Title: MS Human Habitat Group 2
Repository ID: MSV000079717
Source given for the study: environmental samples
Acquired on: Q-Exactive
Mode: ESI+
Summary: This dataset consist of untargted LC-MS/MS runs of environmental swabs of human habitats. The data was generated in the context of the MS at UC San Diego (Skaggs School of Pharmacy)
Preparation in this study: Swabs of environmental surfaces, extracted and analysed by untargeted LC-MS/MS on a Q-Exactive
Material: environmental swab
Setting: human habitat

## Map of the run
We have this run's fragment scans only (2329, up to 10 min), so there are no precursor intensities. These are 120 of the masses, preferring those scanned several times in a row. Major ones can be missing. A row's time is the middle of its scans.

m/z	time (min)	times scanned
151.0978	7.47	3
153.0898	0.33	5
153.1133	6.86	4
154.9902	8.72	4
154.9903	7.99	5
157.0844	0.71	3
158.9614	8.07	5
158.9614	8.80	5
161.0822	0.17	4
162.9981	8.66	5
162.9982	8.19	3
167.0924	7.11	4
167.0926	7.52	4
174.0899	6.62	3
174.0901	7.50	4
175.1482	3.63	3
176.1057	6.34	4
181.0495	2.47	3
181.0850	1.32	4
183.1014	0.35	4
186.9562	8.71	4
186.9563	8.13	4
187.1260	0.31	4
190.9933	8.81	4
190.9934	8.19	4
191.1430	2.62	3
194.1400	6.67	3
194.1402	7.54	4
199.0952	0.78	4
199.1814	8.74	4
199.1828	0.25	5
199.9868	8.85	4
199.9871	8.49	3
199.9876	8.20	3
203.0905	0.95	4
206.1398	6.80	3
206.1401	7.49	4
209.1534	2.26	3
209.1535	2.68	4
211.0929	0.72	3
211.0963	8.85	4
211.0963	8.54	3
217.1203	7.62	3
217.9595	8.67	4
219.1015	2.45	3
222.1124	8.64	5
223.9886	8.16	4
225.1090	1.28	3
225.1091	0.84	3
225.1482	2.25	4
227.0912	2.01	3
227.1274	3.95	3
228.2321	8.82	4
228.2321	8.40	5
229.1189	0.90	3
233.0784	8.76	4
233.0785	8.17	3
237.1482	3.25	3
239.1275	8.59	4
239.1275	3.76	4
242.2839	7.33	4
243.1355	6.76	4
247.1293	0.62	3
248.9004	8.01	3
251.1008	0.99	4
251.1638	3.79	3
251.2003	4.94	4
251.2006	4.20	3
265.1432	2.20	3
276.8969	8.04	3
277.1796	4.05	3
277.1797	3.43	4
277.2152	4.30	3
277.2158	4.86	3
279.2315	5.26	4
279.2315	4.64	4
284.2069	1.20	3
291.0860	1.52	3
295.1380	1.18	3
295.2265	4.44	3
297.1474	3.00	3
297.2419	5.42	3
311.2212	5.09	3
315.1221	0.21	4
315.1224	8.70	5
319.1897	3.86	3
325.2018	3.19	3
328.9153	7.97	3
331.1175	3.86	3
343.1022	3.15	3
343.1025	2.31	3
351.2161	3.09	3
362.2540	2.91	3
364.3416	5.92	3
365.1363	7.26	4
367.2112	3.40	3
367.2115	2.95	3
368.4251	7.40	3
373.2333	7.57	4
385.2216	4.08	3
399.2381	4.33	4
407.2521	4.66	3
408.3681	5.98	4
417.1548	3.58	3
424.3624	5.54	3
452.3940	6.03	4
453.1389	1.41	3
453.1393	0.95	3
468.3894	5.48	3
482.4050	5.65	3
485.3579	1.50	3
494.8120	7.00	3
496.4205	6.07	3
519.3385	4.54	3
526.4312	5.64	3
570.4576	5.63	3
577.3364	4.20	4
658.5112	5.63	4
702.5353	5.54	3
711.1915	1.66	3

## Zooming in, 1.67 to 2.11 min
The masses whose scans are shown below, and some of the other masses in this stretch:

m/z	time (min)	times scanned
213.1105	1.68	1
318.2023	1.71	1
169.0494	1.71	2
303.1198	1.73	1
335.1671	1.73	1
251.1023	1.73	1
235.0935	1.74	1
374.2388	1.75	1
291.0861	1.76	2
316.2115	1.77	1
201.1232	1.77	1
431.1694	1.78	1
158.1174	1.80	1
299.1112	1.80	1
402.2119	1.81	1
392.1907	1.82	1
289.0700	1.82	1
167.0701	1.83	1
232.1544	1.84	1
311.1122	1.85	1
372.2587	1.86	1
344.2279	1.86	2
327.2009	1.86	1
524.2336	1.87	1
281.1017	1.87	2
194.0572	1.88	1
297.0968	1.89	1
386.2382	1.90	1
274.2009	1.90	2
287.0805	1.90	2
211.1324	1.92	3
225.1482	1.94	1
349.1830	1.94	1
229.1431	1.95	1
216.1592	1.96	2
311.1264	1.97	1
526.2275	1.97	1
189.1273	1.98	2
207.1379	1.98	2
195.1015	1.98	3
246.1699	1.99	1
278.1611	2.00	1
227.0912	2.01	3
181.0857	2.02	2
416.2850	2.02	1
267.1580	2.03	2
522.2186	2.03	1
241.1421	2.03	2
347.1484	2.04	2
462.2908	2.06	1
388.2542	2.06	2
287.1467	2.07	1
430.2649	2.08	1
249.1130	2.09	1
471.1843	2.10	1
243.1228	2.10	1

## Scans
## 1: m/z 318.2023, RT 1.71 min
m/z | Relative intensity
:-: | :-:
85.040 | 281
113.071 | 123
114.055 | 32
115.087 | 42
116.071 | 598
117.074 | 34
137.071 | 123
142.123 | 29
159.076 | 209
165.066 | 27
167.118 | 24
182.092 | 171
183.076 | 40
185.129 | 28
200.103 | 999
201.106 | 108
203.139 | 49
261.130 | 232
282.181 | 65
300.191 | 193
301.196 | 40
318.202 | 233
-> Best ion formula, uncertain: C14H28N3O5+. Estimated probability 0.61.
Peak formulas, by exact mass:
318.202 C14H28N3O5+ precursor
300.191 C14H26N3O4+ (H2O lost)
282.181 C14H24N3O3+ (2 H2O lost)
203.139 C9H19N2O3+
200.103 C8H14N3O3+
159.076 C6H11N2O3+
137.071 C7H9N2O+
116.071 C5H10NO2+
115.087 C5H11N2O+
113.071 C5H9N2O+
85.040 C3H5N2O+

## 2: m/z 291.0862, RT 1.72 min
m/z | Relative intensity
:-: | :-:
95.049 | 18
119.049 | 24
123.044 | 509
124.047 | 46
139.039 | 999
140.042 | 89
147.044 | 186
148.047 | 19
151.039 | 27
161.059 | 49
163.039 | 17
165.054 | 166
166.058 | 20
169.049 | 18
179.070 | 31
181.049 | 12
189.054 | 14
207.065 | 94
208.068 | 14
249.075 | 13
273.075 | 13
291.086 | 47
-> epicatechin, C15H14O6, [M+H]+, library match (level 2). SMILES c1c(O)cc(O)c2c1OC(c1ccc(O)c(O)c1)C(O)C2 The spectrum does not separate it from 3`,4,4`,5,7-Pentahydroxyflavan (Oc1cc(O)c2c(c1)OC(c1ccc(O)c(O)c1)CC2O).
Peak formulas, by exact mass:
291.086 C15H15O6+ precursor
207.065 C11H11O4+ (C4H4O2 lost)
189.054 C11H9O3+
181.049 C9H9O4+
179.070 C10H11O3+
169.049 C8H9O4+
165.054 C9H9O3+
163.039 C9H7O3+
161.059 C10H9O2+
151.039 C8H7O3+
147.044 C9H7O2+
139.039 C7H7O3+
123.044 C7H7O2+
119.049 C8H7O+
95.049 C6H7O+

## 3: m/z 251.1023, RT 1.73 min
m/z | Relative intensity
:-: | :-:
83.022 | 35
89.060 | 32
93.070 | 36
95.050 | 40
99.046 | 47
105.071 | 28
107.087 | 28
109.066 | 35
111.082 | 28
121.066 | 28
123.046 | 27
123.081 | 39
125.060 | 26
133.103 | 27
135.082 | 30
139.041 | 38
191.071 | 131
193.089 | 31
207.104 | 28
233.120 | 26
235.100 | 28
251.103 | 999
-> Best ion formula, uncertain: C12H15N2O4+.

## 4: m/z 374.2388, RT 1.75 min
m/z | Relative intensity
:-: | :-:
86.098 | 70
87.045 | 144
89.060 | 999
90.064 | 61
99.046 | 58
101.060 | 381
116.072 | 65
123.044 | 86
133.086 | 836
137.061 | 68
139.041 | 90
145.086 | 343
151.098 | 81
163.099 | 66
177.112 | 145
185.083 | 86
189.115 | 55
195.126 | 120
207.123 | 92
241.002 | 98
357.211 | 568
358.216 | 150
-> C15H36NO9+; most likely C15H32O9 as [M+NH4]+. No structure assigned. Estimated probability 0.99.
Structure candidates for C15H32O9 [M+NH4]+, most likely first:
1,3-bis[2-[2-(2-hydroxyethoxy)ethoxy]ethoxy]propan-2-ol, OCCOCCOCCOCC(O)COCCOCCOCCO 10%
OCCOCCOCCOCCOCC(O)COCCOCCO (in silico) 5%
other 85%
Peak formulas, by exact mass:
357.211 C15H33O9+ (NH3 lost)
195.126 C11H17NO2+•
177.112 C8H17O4+
145.086 C7H13O3+
133.086 C6H13O3+
123.044 C7H7O2+
101.060 C5H9O2+
89.060 C4H9O2+
87.045 C4H7O2+

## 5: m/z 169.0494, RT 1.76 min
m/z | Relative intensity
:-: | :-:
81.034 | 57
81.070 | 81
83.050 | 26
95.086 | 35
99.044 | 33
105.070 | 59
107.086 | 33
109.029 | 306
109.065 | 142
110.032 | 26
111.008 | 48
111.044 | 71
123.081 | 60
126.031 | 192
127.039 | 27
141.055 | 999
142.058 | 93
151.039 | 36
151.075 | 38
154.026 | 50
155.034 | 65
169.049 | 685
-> C8H9O4+; most likely C8H8O4 as [M+H]+. No structure assigned. Estimated probability 0.81.
Peak formulas, by exact mass:
169.049 C8H9O4+ precursor
155.034 C7H7O4+ (CH2 lost)
141.055 C7H9O3+ (CO lost)
126.031 C6H6O3+•
111.044 C6H7O2+ (C2H2O2 lost)
111.008 C5H3O3+ (C3H6O lost)
109.029 C6H5O2+ (C2H4O2 lost)
81.070 C6H9+ (C2O4 lost)
81.034 C5H5O+ (C3H4O3 lost)

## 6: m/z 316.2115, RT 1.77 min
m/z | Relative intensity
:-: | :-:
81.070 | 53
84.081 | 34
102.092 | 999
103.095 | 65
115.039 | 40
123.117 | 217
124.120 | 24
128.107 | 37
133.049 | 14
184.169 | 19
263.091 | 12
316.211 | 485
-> C16H30NO5+; most likely C16H29NO5 as [M+H]+. No structure assigned. Estimated probability 0.92.
Structure candidates for C16H29NO5 [M+H]+, most likely first:
COC(=O)CCC(=O)OCCN1C(C)(C)CC(O)CC1(C)C 11%
CC1(C)CC(OC(=O)CCCC(=O)O)CC(C)(C)N1CCO (in silico) 3%
COC(=O)CCC(=O)OC1CC(C)(C)N(CCO)C(C)(C)C1 (in silico) 3%
other 83%
Peak formulas, by exact mass:
316.211 C16H30NO5+ precursor
123.117 C9H15+
115.039 C5H7O3+
102.092 C5H12NO+
81.070 C6H9+

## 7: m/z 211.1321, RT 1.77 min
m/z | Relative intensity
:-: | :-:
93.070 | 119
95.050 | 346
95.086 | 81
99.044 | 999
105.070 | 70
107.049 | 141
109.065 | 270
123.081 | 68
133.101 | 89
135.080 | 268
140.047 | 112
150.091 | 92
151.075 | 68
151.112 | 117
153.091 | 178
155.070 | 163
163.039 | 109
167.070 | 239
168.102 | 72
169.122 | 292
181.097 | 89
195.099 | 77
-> C12H19O3+; most likely C12H18O3 as [M+H]+. No structure assigned. Estimated probability 0.87.
Peak formulas, by exact mass:
169.122 C10H17O2+ (C2H2O lost)
167.070 C9H11O3+ (C3H8 lost)
155.070 C8H11O3+ (C4H8 lost)
153.091 C9H13O2+ (C3H6O lost)
151.112 C10H15O+ (C2H4O2 lost)
151.075 C9H11O2+ (C3H8O lost)
140.047 C7H8O3+•
133.101 C10H13+ (C2H6O3 lost)
109.065 C7H9O+
107.049 C7H7O+
105.070 C8H9+
99.044 C5H7O2+
95.086 C7H11+
95.050 C6H7O+
93.070 C7H9+

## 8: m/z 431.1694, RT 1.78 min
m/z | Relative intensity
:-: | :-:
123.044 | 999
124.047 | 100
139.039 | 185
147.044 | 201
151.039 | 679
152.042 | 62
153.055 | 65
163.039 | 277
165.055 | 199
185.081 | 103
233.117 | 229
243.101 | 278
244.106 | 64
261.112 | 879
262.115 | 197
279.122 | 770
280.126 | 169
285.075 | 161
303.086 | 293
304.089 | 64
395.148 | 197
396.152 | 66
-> Ion formula C23H27O8+; adduct and structure open. Estimated probability 0.96.
Peak formulas, by exact mass:
395.148 C23H23O6+ (2 H2O lost)
303.086 C16H15O6+
285.075 C16H13O5+
279.122 C15H19O5+
261.112 C15H17O4+
243.101 C15H15O3+
233.117 C14H17O3+
185.081 C9H13O4+
165.055 C9H9O3+
163.039 C9H7O3+
153.055 C8H9O3+
151.039 C8H7O3+
147.044 C9H7O2+
139.039 C7H7O3+
123.044 C7H7O2+

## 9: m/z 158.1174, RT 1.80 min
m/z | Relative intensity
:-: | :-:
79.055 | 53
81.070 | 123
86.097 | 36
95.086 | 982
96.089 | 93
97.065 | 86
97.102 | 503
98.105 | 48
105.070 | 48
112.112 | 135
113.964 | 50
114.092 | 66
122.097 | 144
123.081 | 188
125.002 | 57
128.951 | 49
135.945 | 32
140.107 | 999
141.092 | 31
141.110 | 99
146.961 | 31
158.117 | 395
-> Ion formula C8H16NO2+; adduct and structure open. Estimated probability 1.00.
Peak formulas, by exact mass:
158.117 C8H16NO2+ precursor
140.107 C8H14NO+ (H2O lost)
122.097 C8H12N+ (2 H2O lost)
114.092 C6H12NO+ (C2H4O lost)
112.112 C7H14N+ (CH2O2 lost)
105.070 C8H9+ (2 H2O + NH3 lost)
97.102 C7H13+ (CH3NO2 lost)
97.065 C6H9O+ (C2H7NO lost)
95.086 C7H11+ (CH5NO2 lost)
81.070 C6H9+ (C2H7NO2 lost)
79.055 C6H7+

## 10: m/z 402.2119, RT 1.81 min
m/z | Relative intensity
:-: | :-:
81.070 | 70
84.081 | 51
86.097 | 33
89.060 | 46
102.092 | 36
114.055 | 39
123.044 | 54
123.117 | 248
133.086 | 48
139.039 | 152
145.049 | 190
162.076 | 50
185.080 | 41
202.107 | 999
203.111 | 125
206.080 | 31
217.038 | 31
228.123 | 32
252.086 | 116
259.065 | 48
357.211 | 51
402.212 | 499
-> C19H32NO8+; most likely C19H31NO8 as [M+H]+. No structure assigned. Estimated probability 0.90.
Structure candidates for C19H31NO8 [M+H]+, most likely first:
CC1(C)CC(OC(=O)CCC(=O)O)CC(C)(C)N1CCOC(=O)CCC(=O)O (in silico) 21%
other 79%
Peak formulas, by exact mass:
402.212 C19H32NO8+ precursor
202.107 C9H16NO4+
185.080 C9H13O4+
162.076 C6H12NO4+
145.049 C6H9O4+
139.039 C7H7O3+
133.086 C6H13O3+
123.117 C9H15+
123.044 C7H7O2+
89.060 C4H9O2+
84.081 C5H10N+
81.070 C6H9+

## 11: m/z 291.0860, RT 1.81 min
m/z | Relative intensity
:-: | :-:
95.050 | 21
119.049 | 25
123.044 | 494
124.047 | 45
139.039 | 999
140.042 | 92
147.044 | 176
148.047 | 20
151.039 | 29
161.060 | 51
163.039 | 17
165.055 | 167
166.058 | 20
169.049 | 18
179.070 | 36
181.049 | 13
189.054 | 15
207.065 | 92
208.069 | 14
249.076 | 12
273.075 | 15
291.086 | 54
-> epicatechin, C15H14O6, [M+H]+, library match (level 2). SMILES Oc1cc(O)c2c(c1)OC(c1ccc(O)c(O)c1)C(O)C2 Could also be 3`,4,4`,5,7-Pentahydroxyflavan (Oc1cc(O)c2c(c1)OC(c1ccc(O)c(O)c1)CC2O).
Peak formulas, by exact mass:
291.086 C15H15O6+ precursor
207.065 C11H11O4+ (C4H4O2 lost)
189.054 C11H9O3+
181.049 C9H9O4+
179.070 C10H11O3+
169.049 C8H9O4+
165.055 C9H9O3+
163.039 C9H7O3+
161.060 C10H9O2+
151.039 C8H7O3+
147.044 C9H7O2+
139.039 C7H7O3+
123.044 C7H7O2+
119.049 C8H7O+
95.050 C6H7O+

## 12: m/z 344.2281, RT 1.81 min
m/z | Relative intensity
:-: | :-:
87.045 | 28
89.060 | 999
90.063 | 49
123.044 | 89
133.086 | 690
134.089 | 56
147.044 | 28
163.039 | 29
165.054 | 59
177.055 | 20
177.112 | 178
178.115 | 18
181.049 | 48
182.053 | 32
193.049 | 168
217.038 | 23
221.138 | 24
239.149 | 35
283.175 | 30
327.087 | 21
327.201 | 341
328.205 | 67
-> C14H30O8, seen as [M+NH4]+; assigned to heptaethylene glycol, OCCOCCOCCOCCOCCOCCOCCO. Estimated probability 0.94.
Structure candidates for C14H30O8 [M+NH4]+, most likely first:
heptaethylene glycol, OCCOCCOCCOCCOCCOCCOCCO 94%
other 6%
Peak formulas, by exact mass:
327.201 C14H31O8+ (NH3 lost)
177.112 C8H17O4+ (*CCOCCOCCOCCO)
165.054 C9H9O3+
133.086 C6H13O3+ (*CCOCCOCCO)
123.044 C7H7O2+
89.060 C4H9O2+ (*CCOCCO)

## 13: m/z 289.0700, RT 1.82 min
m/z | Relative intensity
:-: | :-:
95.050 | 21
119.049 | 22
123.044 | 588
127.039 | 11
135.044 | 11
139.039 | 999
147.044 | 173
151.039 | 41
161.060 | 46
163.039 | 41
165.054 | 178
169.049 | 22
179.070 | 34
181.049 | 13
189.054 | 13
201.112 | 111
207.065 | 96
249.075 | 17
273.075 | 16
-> Ion formula C15H13O6+; adduct and structure open. Estimated probability 0.99. Likely class: Flavonoids.
Peak formulas, by exact mass:
207.065 C11H11O4+ (C4H2O2 lost)
165.054 C9H9O3+
163.039 C9H7O3+
161.060 C10H9O2+
151.039 C8H7O3+
147.044 C9H7O2+
139.039 C7H7O3+
123.044 C7H7O2+

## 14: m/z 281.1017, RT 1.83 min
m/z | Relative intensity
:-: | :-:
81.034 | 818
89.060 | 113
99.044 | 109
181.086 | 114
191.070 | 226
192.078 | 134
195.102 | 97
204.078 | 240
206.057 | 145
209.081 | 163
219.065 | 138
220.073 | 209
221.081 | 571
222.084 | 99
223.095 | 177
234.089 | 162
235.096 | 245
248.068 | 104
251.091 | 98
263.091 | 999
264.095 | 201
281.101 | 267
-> Ion formula C14H17O6+; adduct and structure open. Estimated probability 0.99.
Peak formulas, by exact mass:
281.101 C14H17O6+ precursor
263.091 C14H15O5+ (H2O lost)
251.091 C13H15O5+ (CH2O lost)
248.068 C13H12O5+•
235.096 C13H15O4+ (CH2O2 lost)
234.089 C13H14O4+•
221.081 C12H13O4+ (C2H4O2 lost)
220.073 C12H12O4+•
219.065 C12H11O4+ (C2H6O2 lost)
209.081 C11H13O4+ (C3H4O2 lost)
206.057 C11H10O4+•
204.078 C12H12O3+•
195.102 C11H15O3+ (C3H2O3 lost)
192.078 C11H12O3+•
191.070 C11H11O3+ (C3H6O3 lost)
181.086 C10H13O3+
99.044 C5H7O2+
89.060 C4H9O2+
81.034 C5H5O+

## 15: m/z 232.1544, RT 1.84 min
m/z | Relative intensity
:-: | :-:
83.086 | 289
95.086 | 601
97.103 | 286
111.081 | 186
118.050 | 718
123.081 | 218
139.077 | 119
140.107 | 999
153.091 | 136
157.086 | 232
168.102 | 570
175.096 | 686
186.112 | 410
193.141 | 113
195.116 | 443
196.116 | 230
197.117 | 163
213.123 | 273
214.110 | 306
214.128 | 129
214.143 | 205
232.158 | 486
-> Best ion formula, uncertain: C11H22NO4+. Estimated probability 0.81.
Peak formulas, by exact mass:
214.143 C11H20NO3+ (H2O lost)
197.117 C11H17O3+ (H2O + NH3 lost)
186.112 C9H16NO3+ (C2H6O lost)
175.096 C8H15O4+ (C3H7N lost)
168.102 C9H14NO2+
157.086 C8H13O3+ (C3H9NO lost)
153.091 C9H13O2+
140.107 C8H14NO+ (C3H8O3 lost)
118.050 C4H8NO3+
111.081 C7H11O+
95.086 C7H11+
83.086 C6H11+

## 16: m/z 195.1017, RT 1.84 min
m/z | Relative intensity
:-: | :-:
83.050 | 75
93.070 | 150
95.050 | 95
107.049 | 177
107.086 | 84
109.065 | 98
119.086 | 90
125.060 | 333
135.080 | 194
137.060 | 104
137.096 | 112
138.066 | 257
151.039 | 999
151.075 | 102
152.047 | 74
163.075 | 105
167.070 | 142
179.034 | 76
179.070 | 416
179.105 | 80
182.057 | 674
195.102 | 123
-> Ion formula C11H15O3+; adduct and structure open. Estimated probability 1.00.
Peak formulas, by exact mass:
195.102 C11H15O3+ precursor
179.070 C10H11O3+ (CH4 lost)
167.070 C9H11O3+ (C2H4 lost)
163.075 C10H11O2+ (CH4O lost)
151.075 C9H11O2+ (C2H4O lost)
151.039 C8H7O3+ (C3H8 lost)
137.096 C9H13O+ (C2H2O2 lost)
137.060 C8H9O2+ (C3H6O lost)
125.060 C7H9O2+ (C4H6O lost)
119.086 C9H11+ (C2H4O3 lost)
109.065 C7H9O+ (C4H6O2 lost)
107.086 C8H11+ (C3H4O3 lost)
107.049 C7H7O+ (C4H8O2 lost)
95.050 C6H7O+
93.070 C7H9+
83.050 C5H7O+

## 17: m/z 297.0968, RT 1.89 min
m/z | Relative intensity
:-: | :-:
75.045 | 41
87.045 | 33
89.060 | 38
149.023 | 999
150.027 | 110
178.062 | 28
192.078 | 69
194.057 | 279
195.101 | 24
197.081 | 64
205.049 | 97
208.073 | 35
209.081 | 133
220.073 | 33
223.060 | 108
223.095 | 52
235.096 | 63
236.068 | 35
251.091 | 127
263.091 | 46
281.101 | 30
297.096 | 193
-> Ion formula C14H17O7+; adduct and structure open. Estimated probability 0.99.
Peak formulas, by exact mass:
297.096 C14H17O7+ precursor
251.091 C13H15O5+ (CH2O2 lost)
235.096 C13H15O4+ (CH2O3 lost)
223.060 C11H11O5+ (C3H6O2 lost)
209.081 C11H13O4+ (C3H4O3 lost)
205.049 C11H9O4+ (C3H8O3 lost)
197.081 C10H13O4+
194.057 C10H10O4+•
149.023 C8H5O3+
75.045 C3H7O2+

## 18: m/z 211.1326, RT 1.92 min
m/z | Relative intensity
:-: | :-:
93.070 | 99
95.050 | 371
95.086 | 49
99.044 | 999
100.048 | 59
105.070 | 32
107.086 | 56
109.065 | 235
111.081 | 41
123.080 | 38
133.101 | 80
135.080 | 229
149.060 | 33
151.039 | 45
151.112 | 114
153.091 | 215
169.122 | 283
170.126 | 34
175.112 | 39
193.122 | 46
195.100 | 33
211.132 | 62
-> Ion formula C12H19O3+; adduct and structure open. Estimated probability 1.00.
Peak formulas, by exact mass:
211.132 C12H19O3+ precursor
193.122 C12H17O2+ (H2O lost)
169.122 C10H17O2+ (C2H2O lost)
153.091 C9H13O2+ (C3H6O lost)
151.112 C10H15O+ (C2H4O2 lost)
133.101 C10H13+ (C2H6O3 lost)
111.081 C7H11O+
109.065 C7H9O+
107.086 C8H11+
99.044 C5H7O2+
95.086 C7H11+
95.050 C6H7O+
93.070 C7H9+

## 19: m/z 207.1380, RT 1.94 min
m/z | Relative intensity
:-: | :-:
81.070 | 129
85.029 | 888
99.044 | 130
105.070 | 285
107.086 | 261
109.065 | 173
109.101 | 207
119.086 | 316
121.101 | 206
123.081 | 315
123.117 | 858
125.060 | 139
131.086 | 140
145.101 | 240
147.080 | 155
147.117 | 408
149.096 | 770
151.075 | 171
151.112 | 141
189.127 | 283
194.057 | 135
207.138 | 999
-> Ion formula C13H19O2+; adduct and structure open. Estimated probability 1.00.
Peak formulas, by exact mass:
207.138 C13H19O2+ precursor
189.127 C13H17O+ (H2O lost)
151.112 C10H15O+ (C3H4O lost)
151.075 C9H11O2+ (C4H8 lost)
149.096 C10H13O+ (C3H6O lost)
147.117 C11H15+ (C2H4O2 lost)
147.080 C10H11O+ (C3H8O lost)
145.101 C11H13+ (C2H6O2 lost)
131.086 C10H11+ (C3H8O2 lost)
125.060 C7H9O2+ (C6H10 lost)
123.117 C9H15+ (C4H4O2 lost)
121.101 C9H13+ (C4H6O2 lost)
119.086 C9H11+ (C4H8O2 lost)
109.101 C8H13+ (C5H6O2 lost)
109.065 C7H9O+ (C6H10O lost)
107.086 C8H11+
105.070 C8H9+
99.044 C5H7O2+
85.029 C4H5O2+
81.070 C6H9+

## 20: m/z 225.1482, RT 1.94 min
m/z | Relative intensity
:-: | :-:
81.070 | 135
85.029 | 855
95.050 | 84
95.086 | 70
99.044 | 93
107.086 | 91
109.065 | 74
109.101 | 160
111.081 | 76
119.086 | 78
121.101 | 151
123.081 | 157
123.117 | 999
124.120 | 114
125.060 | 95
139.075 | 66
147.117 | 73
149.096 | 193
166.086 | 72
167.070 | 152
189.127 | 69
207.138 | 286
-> Ion formula C13H21O3+; adduct and structure open. Estimated probability 1.00.
Peak formulas, by exact mass:
207.138 C13H19O2+ (H2O lost)
189.127 C13H17O+ (2 H2O lost)
167.070 C9H11O3+ (C4H10 lost)
149.096 C10H13O+ (C3H8O2 lost)
147.117 C11H15+ (C2H6O3 lost)
139.075 C8H11O2+ (C5H10O lost)
125.060 C7H9O2+
123.117 C9H15+
121.101 C9H13+
119.086 C9H11+
111.081 C7H11O+
109.101 C8H13+
109.065 C7H9O+
107.086 C8H11+
99.044 C5H7O2+
95.086 C7H11+
95.050 C6H7O+
85.029 C4H5O2+
81.070 C6H9+

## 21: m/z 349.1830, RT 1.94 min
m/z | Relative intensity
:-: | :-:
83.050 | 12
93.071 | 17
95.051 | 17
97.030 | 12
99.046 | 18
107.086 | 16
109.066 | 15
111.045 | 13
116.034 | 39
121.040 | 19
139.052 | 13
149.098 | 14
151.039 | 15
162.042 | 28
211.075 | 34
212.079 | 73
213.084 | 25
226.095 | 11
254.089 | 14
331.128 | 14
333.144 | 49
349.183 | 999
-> Best ion formula, uncertain: C14H30NaO8+. Another ion of the same compound would help confirm this.

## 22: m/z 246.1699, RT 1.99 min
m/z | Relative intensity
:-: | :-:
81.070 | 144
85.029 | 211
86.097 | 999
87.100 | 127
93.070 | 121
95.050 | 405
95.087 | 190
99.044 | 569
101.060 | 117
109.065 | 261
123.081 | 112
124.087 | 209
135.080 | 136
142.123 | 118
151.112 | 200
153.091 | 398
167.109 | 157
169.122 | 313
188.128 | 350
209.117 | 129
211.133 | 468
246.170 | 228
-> Ion formula C12H24NO4+; adduct and structure open. Estimated probability 0.99.
Peak formulas, by exact mass:
246.170 C12H24NO4+ precursor
211.133 C12H19O3+ (H2O + NH3 lost)
188.128 C9H18NO3+ (C3H6O lost)
169.122 C10H17O2+ (C2H7NO2 lost)
153.091 C9H13O2+
151.112 C10H15O+
142.123 C8H16NO+
109.065 C7H9O+
101.060 C5H9O2+
99.044 C5H7O2+
95.050 C6H7O+
93.070 C7H9+
86.097 C5H12N+
85.029 C4H5O2+
81.070 C6H9+

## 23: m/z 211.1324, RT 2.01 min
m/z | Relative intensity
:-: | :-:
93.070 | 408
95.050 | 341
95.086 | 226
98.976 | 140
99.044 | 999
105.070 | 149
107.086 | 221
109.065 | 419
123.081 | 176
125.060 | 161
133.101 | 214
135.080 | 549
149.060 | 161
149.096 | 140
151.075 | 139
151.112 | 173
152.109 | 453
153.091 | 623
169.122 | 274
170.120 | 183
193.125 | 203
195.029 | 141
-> Ion formula C12H19O3+; adduct and structure open. Estimated probability 1.00.
Peak formulas, by exact mass:
169.122 C10H17O2+ (C2H2O lost)
153.091 C9H13O2+ (C3H6O lost)
151.112 C10H15O+ (C2H4O2 lost)
151.075 C9H11O2+ (C3H8O lost)
149.096 C10H13O+ (C2H6O2 lost)
149.060 C9H9O2+
133.101 C10H13+ (C2H6O3 lost)
125.060 C7H9O2+ (C5H10O lost)
109.065 C7H9O+
107.086 C8H11+
105.070 C8H9+
99.044 C5H7O2+
95.086 C7H11+
95.050 C6H7O+
93.070 C7H9+

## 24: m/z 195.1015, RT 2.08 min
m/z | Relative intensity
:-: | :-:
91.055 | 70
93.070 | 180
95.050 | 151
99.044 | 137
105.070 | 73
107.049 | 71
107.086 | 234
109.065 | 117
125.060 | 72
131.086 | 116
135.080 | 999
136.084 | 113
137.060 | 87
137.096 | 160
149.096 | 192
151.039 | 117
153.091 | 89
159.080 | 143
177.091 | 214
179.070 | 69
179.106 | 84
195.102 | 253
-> Ion formula C11H15O3+; adduct and structure open. Estimated probability 1.00.
Peak formulas, by exact mass:
195.102 C11H15O3+ precursor
179.070 C10H11O3+ (CH4 lost)
177.091 C11H13O2+ (H2O lost)
159.080 C11H11O+ (2 H2O lost)
153.091 C9H13O2+ (C2H2O lost)
151.039 C8H7O3+ (C3H8 lost)
149.096 C10H13O+ (CH2O2 lost)
137.096 C9H13O+ (C2H2O2 lost)
137.060 C8H9O2+ (C3H6O lost)
131.086 C10H11+ (CH2O2 + H2O lost)
125.060 C7H9O2+ (C4H6O lost)
109.065 C7H9O+ (C4H6O2 lost)
107.086 C8H11+ (C3H4O3 lost)
107.049 C7H7O+ (C4H8O2 lost)
105.070 C8H9+ (C3H6O3 lost)
99.044 C5H7O2+ (C6H8O lost)
95.050 C6H7O+
93.070 C7H9+
91.055 C7H7+

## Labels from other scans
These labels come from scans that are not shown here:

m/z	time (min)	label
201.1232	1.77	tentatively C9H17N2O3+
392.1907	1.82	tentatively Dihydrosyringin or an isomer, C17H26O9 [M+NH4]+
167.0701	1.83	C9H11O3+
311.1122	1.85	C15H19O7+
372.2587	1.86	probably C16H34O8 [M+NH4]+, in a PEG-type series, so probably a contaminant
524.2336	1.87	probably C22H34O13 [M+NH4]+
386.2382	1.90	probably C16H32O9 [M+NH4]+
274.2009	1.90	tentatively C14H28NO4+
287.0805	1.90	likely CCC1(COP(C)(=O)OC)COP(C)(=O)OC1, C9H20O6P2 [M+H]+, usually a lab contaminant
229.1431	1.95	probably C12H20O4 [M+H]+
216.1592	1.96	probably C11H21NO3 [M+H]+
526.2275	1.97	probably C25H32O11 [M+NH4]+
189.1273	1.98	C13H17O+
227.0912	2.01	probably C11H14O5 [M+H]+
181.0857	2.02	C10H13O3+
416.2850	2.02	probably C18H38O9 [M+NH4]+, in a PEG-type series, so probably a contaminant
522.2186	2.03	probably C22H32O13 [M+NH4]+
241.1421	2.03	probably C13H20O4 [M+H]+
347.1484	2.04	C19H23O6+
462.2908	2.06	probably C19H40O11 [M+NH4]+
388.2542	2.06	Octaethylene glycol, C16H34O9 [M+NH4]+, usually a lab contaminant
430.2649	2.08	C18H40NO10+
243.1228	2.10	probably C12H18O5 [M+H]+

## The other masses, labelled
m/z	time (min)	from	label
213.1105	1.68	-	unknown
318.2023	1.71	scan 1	tentatively C14H28N3O5+
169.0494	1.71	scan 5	probably C8H8O4 [M+H]+
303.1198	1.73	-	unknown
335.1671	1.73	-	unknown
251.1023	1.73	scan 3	tentatively C12H15N2O4+
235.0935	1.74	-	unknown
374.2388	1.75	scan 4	probably C15H32O9 [M+NH4]+
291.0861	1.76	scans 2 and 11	putatively epicatechin or an isomer, C15H14O6 [M+H]+
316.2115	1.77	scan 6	probably C16H29NO5 [M+H]+
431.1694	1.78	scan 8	C23H27O8+
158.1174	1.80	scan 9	C8H16NO2+
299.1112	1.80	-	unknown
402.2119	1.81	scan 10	probably C19H31NO8 [M+H]+
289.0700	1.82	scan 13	C15H13O6+
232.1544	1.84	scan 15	tentatively C11H22NO4+
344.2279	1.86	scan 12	heptaethylene glycol, C14H30O8 [M+NH4]+, usually a lab contaminant
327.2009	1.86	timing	probably [M+H]+ of the molecule that gives 344.2279 (heptaethylene glycol), usually a lab contaminant
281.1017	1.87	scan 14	C14H17O6+
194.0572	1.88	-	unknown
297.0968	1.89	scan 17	C14H17O7+
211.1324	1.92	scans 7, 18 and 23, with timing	probably [M+H-H2O]+ of the molecule that gives 229.1431 (C12H20O4)
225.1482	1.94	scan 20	C13H21O3+
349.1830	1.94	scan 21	tentatively C14H30NaO8+
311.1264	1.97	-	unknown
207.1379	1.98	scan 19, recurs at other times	C13H19O2+ (perhaps background, or a peak's tail)
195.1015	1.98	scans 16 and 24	C11H15O3+
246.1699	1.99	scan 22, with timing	probably [M+NH4]+ of the molecule that gives 229.1431 (C12H20O4)
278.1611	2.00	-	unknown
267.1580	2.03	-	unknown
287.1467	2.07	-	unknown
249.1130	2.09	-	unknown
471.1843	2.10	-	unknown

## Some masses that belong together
- At 1.86 min, 2 masses probably come from one molecule, heptaethylene glycol (C14H30O8), usually a lab contaminant: 344.2279 [M+NH4]+ and 327.2009 [M+H]+.
- At 1.95 min, 3 masses probably come from one molecule, C12H20O4: 229.1431 [M+H]+, 246.1699 [M+NH4]+ and 211.1324 [M+H-H2O]+.